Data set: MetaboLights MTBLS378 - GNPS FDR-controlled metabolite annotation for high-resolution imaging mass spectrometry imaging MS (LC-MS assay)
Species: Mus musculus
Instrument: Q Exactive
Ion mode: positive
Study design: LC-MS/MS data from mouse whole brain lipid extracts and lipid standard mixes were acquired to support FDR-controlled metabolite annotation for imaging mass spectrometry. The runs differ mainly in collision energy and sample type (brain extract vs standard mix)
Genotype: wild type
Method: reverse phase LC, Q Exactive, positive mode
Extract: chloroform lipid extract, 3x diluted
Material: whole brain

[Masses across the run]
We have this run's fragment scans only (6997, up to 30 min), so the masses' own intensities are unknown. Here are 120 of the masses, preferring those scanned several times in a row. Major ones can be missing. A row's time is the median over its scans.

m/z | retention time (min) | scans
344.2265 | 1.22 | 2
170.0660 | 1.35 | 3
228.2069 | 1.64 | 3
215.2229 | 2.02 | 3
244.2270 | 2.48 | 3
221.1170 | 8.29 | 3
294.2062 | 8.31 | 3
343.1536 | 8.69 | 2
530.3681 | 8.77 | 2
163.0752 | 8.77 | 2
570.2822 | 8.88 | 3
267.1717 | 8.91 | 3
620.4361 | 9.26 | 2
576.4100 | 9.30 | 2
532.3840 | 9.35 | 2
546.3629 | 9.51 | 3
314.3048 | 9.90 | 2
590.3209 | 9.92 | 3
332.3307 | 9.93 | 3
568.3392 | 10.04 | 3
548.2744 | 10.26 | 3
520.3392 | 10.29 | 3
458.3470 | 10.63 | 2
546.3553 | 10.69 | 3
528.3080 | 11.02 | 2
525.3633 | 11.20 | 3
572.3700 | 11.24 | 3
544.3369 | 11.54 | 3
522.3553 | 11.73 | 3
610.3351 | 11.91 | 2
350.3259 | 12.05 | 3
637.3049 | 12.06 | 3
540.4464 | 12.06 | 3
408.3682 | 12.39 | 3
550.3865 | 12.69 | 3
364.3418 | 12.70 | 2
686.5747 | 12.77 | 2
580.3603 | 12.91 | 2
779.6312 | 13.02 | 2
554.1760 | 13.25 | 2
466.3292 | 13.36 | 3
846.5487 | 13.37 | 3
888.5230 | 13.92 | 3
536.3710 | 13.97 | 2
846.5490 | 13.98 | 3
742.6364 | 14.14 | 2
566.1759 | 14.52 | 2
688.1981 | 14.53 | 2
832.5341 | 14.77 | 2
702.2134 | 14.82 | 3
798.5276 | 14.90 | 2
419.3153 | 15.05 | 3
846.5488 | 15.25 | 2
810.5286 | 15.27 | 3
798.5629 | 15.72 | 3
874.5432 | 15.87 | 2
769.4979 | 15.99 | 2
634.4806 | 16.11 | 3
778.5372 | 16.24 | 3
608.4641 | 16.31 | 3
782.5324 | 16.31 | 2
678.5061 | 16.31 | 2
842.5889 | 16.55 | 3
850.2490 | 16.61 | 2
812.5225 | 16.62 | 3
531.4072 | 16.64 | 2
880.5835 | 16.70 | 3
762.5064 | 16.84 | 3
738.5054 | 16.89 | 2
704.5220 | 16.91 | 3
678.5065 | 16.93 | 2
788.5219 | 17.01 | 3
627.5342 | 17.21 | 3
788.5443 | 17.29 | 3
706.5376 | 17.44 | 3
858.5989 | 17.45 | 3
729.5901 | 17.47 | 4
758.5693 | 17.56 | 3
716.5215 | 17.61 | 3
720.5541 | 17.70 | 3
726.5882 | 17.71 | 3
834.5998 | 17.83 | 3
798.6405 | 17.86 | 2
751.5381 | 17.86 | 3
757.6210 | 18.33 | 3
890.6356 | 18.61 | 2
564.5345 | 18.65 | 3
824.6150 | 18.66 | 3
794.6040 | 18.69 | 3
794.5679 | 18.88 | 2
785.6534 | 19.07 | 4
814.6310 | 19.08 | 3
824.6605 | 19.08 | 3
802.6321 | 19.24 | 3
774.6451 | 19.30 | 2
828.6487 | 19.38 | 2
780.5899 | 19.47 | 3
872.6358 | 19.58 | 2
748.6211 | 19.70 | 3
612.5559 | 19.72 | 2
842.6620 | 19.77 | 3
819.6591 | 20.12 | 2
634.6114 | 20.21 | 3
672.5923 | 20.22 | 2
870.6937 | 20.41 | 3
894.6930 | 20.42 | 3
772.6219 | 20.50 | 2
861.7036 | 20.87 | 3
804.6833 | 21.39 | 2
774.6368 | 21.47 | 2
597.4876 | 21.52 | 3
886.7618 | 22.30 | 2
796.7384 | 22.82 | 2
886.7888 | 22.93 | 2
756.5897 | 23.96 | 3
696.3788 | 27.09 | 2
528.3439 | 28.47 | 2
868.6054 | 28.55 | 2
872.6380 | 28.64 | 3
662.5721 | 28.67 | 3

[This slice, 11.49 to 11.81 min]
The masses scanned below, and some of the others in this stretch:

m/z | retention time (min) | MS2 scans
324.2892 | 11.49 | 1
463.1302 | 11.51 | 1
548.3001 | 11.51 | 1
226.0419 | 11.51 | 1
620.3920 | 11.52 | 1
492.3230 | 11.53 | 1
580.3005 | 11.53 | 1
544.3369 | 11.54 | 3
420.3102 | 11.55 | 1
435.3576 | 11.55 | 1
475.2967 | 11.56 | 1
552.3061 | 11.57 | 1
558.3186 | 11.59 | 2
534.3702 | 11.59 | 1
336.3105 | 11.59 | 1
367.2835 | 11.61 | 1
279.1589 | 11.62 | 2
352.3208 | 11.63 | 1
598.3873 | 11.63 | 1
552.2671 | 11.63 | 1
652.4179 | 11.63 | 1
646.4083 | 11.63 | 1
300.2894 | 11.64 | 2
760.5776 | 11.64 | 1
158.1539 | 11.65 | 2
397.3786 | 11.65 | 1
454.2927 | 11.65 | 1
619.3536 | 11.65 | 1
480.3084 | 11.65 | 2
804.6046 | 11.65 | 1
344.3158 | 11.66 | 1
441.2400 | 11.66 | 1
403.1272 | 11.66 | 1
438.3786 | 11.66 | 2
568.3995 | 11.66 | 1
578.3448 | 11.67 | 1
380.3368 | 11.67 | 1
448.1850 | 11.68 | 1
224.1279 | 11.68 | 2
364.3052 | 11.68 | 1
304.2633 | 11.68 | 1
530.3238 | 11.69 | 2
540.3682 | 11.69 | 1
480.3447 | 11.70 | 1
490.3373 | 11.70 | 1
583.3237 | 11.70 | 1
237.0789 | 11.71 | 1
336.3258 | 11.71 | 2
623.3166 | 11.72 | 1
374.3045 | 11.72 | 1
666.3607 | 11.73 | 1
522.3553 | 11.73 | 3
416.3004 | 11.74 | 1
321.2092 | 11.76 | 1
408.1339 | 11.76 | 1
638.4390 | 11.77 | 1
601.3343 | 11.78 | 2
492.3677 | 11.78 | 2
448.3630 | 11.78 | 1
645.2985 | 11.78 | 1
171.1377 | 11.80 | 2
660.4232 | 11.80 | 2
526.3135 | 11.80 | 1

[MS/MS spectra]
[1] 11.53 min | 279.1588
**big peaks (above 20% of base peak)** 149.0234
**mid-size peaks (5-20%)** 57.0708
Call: [M+H]+ of C16H22O4; a weak lead is Dibutyl phthalate, CCCCOC(=O)c1ccccc1C(=O)OCCCC or something close to it. (p = 0.53).
Annotated peaks:
- 57.0708: C4H9+
- 149.0234: C8H5O3+ loss of C8H18O

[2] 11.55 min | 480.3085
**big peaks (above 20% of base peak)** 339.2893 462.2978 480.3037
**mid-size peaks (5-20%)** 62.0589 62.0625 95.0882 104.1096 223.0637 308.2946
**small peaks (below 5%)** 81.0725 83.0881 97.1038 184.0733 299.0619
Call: Precursor ion composition C23H47NO7P+; no structure assigned.
Annotated peaks:
- 339.2893: C21H39O3+ loss of C2H8NO4P

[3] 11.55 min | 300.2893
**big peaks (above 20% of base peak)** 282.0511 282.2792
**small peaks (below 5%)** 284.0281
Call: A weak lead: SPB 18:1;O2, C18H37NO2, [M+H]+. (p = 0.53).
Annotated peaks:
- 282.2792: C18H36NO+ loss of H2O

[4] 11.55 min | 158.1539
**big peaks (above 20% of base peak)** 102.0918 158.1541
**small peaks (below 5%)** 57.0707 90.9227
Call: Likely formula C9H19NO ([M+H]+, ion C9H20NO+). (p = 0.90).
Annotated peaks:
- 57.0707: C4H9+ loss of C5H11NO
- 102.0918: C5H12NO+ loss of C4H8
- 158.1541: C9H20NO+ precursor
Ranked candidates for C9H19NO [M+H]+:
- N-tert-butyl-2,2-dimethylpropanamide, CC(C)(C)NC(=O)C(C)(C)C: 0.18
- 3-(tert-butylamino)pentan-2-one, CCC(NC(C)(C)C)C(C)=O: 0.08
- not listed: 0.74

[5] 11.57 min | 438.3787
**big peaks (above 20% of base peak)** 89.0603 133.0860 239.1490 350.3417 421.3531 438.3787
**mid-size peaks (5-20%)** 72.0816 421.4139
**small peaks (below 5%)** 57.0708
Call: Likely formula C23H48O6 ([M+NH4]+, ion C23H52NO6+). (p = 0.95).
Annotated peaks:
- 57.0708: C4H9+
- 239.1490: C10H23O6+ loss of C13H29N
- 421.3531: C23H49O6+ loss of NH3
- 438.3787: C23H52NO6+ precursor

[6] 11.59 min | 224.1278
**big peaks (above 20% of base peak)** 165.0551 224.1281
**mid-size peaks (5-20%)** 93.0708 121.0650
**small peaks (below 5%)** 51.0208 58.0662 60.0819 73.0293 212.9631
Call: The ion is C12H18NO3+. (p = 0.99).
Annotated peaks:
- 58.0662: C3H8N+ loss of C9H10O3
- 60.0819: C3H10N+ loss of C9H8O3
- 73.0293: C3H5O2+ loss of C9H13NO
- 93.0708: C7H9+ loss of C5H9NO3
- 121.0650: C8H9O+ loss of C4H9NO2
- 165.0551: C9H9O3+ loss of C3H9N
- 224.1281: C12H18NO3+ precursor

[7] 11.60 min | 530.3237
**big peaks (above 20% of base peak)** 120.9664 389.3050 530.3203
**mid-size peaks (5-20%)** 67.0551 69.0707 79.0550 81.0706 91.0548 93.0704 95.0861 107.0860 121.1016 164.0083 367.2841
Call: lysophosphatidylethanolamine; LPE 22:4; C27H48NO7P; [M+H]+.
Annotated peaks:
- 67.0551: C5H7+
- 69.0707: C5H9+
- 79.0550: C6H7+
- 81.0706: C6H9+
- 91.0548: C7H7+
- 93.0704: C7H9+
- 95.0861: C7H11+
- 107.0860: C8H11+
- 121.1016: C9H13+
- 389.3050: C25H41O3+ loss of C2H8NO4P
- 530.3203: C27H49NO7P+ precursor

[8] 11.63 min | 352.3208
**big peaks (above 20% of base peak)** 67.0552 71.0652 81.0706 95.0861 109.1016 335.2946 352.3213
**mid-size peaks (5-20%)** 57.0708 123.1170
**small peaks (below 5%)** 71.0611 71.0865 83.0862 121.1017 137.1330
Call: The ion is C22H42NO2+. (p = 1.00).
Annotated peaks:
- 57.0708: C4H9+
- 67.0552: C5H7+
- 71.0865: C5H11+
- 81.0706: C6H9+
- 83.0862: C6H11+
- 95.0861: C7H11+
- 109.1016: C8H13+
- 121.1017: C9H13+
- 123.1170: C9H15+
- 137.1330: C10H17+
- 335.2946: C22H39O2+ loss of NH3
- 352.3213: C22H42NO2+ precursor

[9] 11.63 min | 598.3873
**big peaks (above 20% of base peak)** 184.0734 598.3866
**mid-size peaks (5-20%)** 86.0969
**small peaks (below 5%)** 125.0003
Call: Ion formula probably C32H57NO7P+. (p = 0.86).
Annotated peaks:
- 86.0969: C5H12N+
- 125.0003: C2H6O4P+
- 598.3866: C32H57NO7P+ precursor

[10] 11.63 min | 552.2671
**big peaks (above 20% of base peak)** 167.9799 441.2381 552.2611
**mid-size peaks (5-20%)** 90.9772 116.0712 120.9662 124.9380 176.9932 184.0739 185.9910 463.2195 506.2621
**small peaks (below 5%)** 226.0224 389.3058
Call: Fragments with one fitting formula: 116.0712 C5H10NO2+. Formula: undetermined. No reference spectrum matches.

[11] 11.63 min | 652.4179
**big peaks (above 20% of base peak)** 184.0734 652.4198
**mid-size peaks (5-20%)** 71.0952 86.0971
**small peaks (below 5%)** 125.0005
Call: The ion is C32H63NO10P+. (p = 0.99).
Annotated peaks:
- 86.0971: C5H12N+
- 125.0005: C2H6O4P+
- 652.4198: C32H63NO10P+ precursor

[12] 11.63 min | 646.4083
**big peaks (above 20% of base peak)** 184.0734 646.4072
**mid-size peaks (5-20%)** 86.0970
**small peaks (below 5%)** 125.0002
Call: Ion formula probably C33H61NO9P+.
Annotated peaks:
- 86.0970: C5H12N+
- 125.0002: C2H6O4P+
- 646.4072: C33H61NO9P+ precursor

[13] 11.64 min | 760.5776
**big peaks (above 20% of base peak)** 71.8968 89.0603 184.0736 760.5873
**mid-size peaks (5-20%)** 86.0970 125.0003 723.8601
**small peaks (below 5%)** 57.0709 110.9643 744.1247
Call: Fragments with one fitting formula: 89.0603 C4H9O2+, 86.0970 C5H12N+. Commonly read as 89.0603 (polyethylene glycol unit), though other structures fit. Formula: undetermined. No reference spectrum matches.

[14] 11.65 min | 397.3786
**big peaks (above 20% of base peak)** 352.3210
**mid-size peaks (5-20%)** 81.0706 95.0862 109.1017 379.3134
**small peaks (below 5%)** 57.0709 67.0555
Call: Ion formula probably C24H49N2O2+. (p = 0.79).
Annotated peaks:
- 57.0709: C4H9+
- 67.0555: C5H7+
- 81.0706: C6H9+
- 95.0862: C7H11+
- 109.1017: C8H13+
- 352.3210: C22H42NO2+ loss of C2H7N

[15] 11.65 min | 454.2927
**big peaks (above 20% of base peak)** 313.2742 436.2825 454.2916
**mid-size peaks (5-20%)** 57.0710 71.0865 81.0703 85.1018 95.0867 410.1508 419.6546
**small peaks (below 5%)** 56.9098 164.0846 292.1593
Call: [M+H]+ of LPE 16:0, C21H44NO7P (rule-based lipid annotation).
Annotated peaks:
- 57.0710: C4H9+
- 71.0865: C5H11+
- 81.0703: C6H9+
- 85.1018: C6H13+
- 95.0867: C7H11+
- 313.2742: C19H37O3+ loss of C2H8NO4P
- 436.2825: C21H43NO6P+ loss of H2O
- 454.2916: C21H45NO7P+ precursor

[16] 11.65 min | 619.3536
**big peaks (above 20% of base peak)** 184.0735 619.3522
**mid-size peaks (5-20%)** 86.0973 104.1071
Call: Fragments with one fitting formula: 104.1071 C5H14NO+, 86.0973 C5H12N+. Commonly read as 104.1071 (choline), though other structures fit. Formula: undetermined. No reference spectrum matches.

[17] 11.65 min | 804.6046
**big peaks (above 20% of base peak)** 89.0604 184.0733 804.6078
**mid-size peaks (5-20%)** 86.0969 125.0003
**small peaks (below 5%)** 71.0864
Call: Fragments with one fitting formula: 89.0604 C4H9O2+, 86.0969 C5H12N+. Commonly read as 89.0604 (polyethylene glycol unit), though other structures fit. Formula: undetermined. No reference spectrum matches.

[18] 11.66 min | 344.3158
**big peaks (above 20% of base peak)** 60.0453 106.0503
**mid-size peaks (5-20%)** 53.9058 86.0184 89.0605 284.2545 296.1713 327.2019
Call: Likely formula C20H41NO3 ([M+H]+, ion C20H42NO3+). (p = 0.74).
Annotated peaks:
- 60.0453: C2H6NO+
- 106.0503: C3H8NO3+

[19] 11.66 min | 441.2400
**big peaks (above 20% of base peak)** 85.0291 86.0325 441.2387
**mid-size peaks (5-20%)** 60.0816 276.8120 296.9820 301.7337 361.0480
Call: Fragments with one fitting formula: 85.0291 C4H5O2+, 60.0816 C3H10N+. Commonly read as 85.0291 (the acylcarnitine marker), though other structures fit. Formula: undetermined. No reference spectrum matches.

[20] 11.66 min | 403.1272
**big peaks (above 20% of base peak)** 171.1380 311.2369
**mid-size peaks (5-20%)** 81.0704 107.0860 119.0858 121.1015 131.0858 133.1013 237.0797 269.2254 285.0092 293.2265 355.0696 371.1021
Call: Losses from the precursor: CH4O to 371.1021. Fragments with one fitting formula: 133.1013 C10H13+, 131.0858 C10H11+, 121.1015 C9H13+, 119.0858 C9H11+, 107.0860 C8H11+, 81.0704 C6H9+. Formula: undetermined. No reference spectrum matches.

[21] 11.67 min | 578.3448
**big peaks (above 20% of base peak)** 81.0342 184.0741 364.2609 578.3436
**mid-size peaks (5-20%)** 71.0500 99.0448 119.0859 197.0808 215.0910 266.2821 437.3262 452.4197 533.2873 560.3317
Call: Losses from the precursor: C2H8NO4P to 437.3262. Ranked ion formulas (unconfirmed): C28H53NO9P+, score 0.81; C33H49NNaO6+, score 0.10. If right, neutral C28H52NO9P, [M+H]+. Assuming C28H53NO9P+: assigned ions: 533.2873 C26H46O9P+, 437.3262 C26H45O5+, 197.0808 C10H13O4+, 119.0859 C9H11+, 99.0448 C5H7O2+, 81.0342 C5H5O+, 71.0500 C4H7O+. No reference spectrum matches.

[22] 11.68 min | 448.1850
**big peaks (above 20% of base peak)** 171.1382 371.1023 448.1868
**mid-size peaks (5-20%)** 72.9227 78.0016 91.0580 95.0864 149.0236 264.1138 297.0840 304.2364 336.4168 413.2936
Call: Fragments with one fitting formula: 95.0864 C7H11+. Ranked ion formulas (unconfirmed): C16H34NO11S+, score 0.17. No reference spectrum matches.

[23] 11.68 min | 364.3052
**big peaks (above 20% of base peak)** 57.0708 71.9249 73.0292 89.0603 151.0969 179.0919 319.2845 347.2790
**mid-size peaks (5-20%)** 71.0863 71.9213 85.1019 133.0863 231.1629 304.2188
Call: [M+NH4]+ of C19H38O5; a weak lead is 2-[2-(2-dodecoxyethoxy)ethoxy]ethyl formate, CCCCCCCCCCCCOCCOCCOCCOC=O or something close to it. (p = 0.69).
Annotated peaks:
- 57.0708: C4H9+
- 71.0863: C5H11+
- 73.0292: C3H5O2+
- 85.1019: C6H13+
- 151.0969: C6H15O4+
- 179.0919: C7H15O5+ loss of C12H27N
- 319.2845: C18H39O4+ loss of CH3NO

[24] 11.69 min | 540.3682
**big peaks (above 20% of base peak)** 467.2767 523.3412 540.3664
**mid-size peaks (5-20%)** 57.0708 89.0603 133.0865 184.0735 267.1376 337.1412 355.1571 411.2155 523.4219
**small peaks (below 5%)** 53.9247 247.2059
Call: Fragments with one fitting formula: 133.0865 C6H13O3+, 89.0603 C4H9O2+, 57.0708 C4H9+. Commonly read as 133.0865 (polyethylene glycol unit), 89.0603 (polyethylene glycol unit), though other structures fit. Formula: undetermined. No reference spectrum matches.

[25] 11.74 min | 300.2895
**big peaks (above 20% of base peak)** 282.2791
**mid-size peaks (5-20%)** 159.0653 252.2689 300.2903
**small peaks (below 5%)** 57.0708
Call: Likely formula C18H37NO2 ([M+H]+, ion C18H38NO2+). (p = 0.86).
Annotated peaks:
- 57.0708: C4H9+
- 252.2689: C17H34N+ loss of CH4O2
- 282.2791: C18H36NO+ loss of H2O
- 300.2903: C18H38NO2+ precursor
Ranked candidates for C18H37NO2 [M+H]+:
- 3-dehydro-sphinganine, CCCCCCCCCCCCCCCC(=O)C(N)CO: 0.05
- 3-hydroxytridecanoyl amylamine, CCCCCCCCCCC(O)CC(=O)NCCCCC: 0.05
- not listed: 0.90

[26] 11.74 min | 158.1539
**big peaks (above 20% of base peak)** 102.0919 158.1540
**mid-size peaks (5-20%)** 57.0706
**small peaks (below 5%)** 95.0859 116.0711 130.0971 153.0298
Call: Likely formula C9H19NO ([M+H]+, ion C9H20NO+). (p = 0.81).
Annotated peaks:
- 57.0706: C4H9+ loss of C5H11NO
- 95.0859: C7H11+
- 102.0919: C5H12NO+ loss of C4H8
- 158.1540: C9H20NO+ precursor

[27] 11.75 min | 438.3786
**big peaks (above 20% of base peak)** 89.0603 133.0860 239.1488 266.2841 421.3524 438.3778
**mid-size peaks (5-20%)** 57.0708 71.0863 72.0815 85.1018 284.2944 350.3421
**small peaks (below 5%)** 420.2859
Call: Likely formula C23H48O6 ([M+NH4]+, ion C23H52NO6+). (p = 0.93).
Annotated peaks:
- 57.0708: C4H9+
- 71.0863: C5H11+
- 85.1018: C6H13+
- 421.3524: C23H49O6+ loss of NH3
- 438.3778: C23H52NO6+ precursor
Ranked candidates for C23H48O6 [M+NH4]+:
- 2-[2-[2-[2-(2-tridecoxyethoxy)ethoxy]ethoxy]ethoxy]ethanol, CCCCCCCCCCCCCOCCOCCOCCOCCOCCO: 0.15
- CCCCCCCCCCCC(C)OCCOCCOCCOCCOCCO (in silico): 0.08
- CC(C)CC(C)CCCC(C)CCOCCOCCOCCOCCOCCO: 0.03
- not listed: 0.74

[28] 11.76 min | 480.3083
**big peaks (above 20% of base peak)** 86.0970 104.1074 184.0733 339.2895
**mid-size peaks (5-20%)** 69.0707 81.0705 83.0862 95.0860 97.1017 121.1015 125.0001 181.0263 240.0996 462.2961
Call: The ion is C23H47NO7P+. (p = 1.00).
Annotated peaks:
- 69.0707: C5H9+
- 81.0705: C6H9+
- 83.0862: C6H11+
- 86.0970: C5H12N+
- 95.0860: C7H11+
- 97.1017: C7H13+
- 104.1074: C5H14NO+
- 121.1015: C9H13+
- 125.0001: C2H6O4P+
- 181.0263: C5H10O5P+
- 240.0996: C8H19NO5P+
- 339.2895: C21H39O3+ loss of C2H8NO4P

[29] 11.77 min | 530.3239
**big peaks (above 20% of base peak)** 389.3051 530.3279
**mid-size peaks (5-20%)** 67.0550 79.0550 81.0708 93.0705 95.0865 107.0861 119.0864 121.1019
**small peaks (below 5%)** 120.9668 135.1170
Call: [M+H]+ of LPE 22:4, C27H48NO7P (rule-based lipid annotation).
Annotated peaks:
- 67.0550: C5H7+
- 79.0550: C6H7+
- 81.0708: C6H9+
- 93.0705: C7H9+
- 95.0865: C7H11+
- 107.0861: C8H11+
- 119.0864: C9H11+
- 121.1019: C9H13+
- 135.1170: C10H15+
- 389.3051: C25H41O3+ loss of C2H8NO4P
- 530.3279: C27H49NO7P+ precursor

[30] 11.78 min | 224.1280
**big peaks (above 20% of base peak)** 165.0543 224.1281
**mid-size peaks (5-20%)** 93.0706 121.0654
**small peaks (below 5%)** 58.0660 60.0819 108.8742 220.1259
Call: The ion is C12H18NO3+. (p = 1.00).
Annotated peaks:
- 58.0660: C3H8N+ loss of C9H10O3
- 60.0819: C3H10N+ loss of C9H8O3
- 93.0706: C7H9+ loss of C5H9NO3
- 121.0654: C8H9O+ loss of C4H9NO2
- 165.0543: C9H9O3+ loss of C3H9N
- 224.1281: C12H18NO3+ precursor

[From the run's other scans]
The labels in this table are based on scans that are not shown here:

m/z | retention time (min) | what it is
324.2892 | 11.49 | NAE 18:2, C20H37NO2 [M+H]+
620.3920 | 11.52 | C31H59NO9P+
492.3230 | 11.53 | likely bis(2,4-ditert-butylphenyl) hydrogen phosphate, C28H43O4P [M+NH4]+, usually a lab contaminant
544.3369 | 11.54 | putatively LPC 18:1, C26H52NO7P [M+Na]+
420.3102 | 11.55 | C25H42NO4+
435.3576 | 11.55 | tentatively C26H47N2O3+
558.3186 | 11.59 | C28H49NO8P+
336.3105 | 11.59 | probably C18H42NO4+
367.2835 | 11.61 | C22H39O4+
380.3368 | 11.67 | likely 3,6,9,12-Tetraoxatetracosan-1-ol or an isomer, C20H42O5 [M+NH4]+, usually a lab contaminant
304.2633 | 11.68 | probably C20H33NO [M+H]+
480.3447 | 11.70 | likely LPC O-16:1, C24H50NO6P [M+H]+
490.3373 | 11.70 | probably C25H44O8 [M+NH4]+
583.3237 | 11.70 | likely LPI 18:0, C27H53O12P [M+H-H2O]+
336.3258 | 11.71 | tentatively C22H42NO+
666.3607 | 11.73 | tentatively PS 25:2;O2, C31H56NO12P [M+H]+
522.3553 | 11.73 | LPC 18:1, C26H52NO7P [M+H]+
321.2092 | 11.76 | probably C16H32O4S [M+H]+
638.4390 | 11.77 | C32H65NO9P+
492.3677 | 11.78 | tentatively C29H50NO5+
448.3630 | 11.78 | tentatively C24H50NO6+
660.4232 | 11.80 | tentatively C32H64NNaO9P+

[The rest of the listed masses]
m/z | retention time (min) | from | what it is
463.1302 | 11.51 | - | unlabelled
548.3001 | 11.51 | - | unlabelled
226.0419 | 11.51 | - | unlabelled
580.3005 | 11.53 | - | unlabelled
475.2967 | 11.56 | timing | probably [M+H]+ of the molecule that gives 492.3230 (C28H43O4P), usually a lab contaminant
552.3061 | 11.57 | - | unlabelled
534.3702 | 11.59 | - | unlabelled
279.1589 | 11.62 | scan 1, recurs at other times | tentatively Dibutyl phthalate or an isomer, C16H22O4 [M+H]+, usually a lab contaminant (perhaps background, or a peak's tail)
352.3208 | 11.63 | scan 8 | C22H42NO2+
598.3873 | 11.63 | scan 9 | tentatively C32H57NO7P+
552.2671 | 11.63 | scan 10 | unlabelled
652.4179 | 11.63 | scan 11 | C32H63NO10P+
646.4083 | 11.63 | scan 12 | tentatively C33H61NO9P+
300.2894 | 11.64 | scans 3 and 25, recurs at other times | tentatively SPB 18:1;O2, C18H37NO2 [M+H]+ (perhaps background, or a peak's tail)
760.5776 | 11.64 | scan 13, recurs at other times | unlabelled (perhaps background, or a peak's tail)
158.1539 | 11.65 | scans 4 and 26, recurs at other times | probably C9H19NO [M+H]+ (perhaps background, or a peak's tail)
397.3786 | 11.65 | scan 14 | tentatively C24H49N2O2+
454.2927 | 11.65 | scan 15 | LPE 16:0, C21H44NO7P [M+H]+
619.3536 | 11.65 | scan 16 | unlabelled
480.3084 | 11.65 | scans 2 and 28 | C23H47NO7P+
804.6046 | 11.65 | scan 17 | unlabelled
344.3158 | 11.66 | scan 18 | probably C20H41NO3 [M+H]+
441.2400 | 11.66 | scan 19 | unlabelled
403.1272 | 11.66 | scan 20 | unlabelled
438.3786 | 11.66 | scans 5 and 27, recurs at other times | probably C23H48O6 [M+NH4]+ (perhaps background, or a peak's tail)
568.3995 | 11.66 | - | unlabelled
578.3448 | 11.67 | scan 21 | unlabelled
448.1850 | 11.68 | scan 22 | unlabelled
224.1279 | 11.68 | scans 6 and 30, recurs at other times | C12H18NO3+ (perhaps background, or a peak's tail)
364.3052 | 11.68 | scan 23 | tentatively 2-[2-(2-dodecoxyethoxy)ethoxy]ethyl formate or an isomer, C19H38O5 [M+NH4]+, usually a lab contaminant
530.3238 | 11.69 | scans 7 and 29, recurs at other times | LPE 22:4, C27H48NO7P [M+H]+ (perhaps background, or a peak's tail)
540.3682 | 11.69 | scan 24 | unlabelled
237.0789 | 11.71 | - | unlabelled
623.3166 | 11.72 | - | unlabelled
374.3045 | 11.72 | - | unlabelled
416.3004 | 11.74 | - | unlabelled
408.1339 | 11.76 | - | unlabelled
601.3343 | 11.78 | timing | probably [M+H]+ of the molecule that gives 583.3237 (likely LPI 18:0)
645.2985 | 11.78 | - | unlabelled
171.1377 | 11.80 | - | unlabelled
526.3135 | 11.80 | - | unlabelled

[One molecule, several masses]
- At 11.53 min, 2 masses probably come from one molecule, likely bis(2,4-ditert-butylphenyl) hydrogen phosphate (C28H43O4P), usually a lab contaminant: 492.3230 [M+NH4]+ and 475.2967 [M+H]+.
- At 11.70 min, 2 masses probably come from one molecule, likely LPI 18:0 (C27H53O12P): 583.3237 [M+H-H2O]+ and 601.3343 [M+H]+.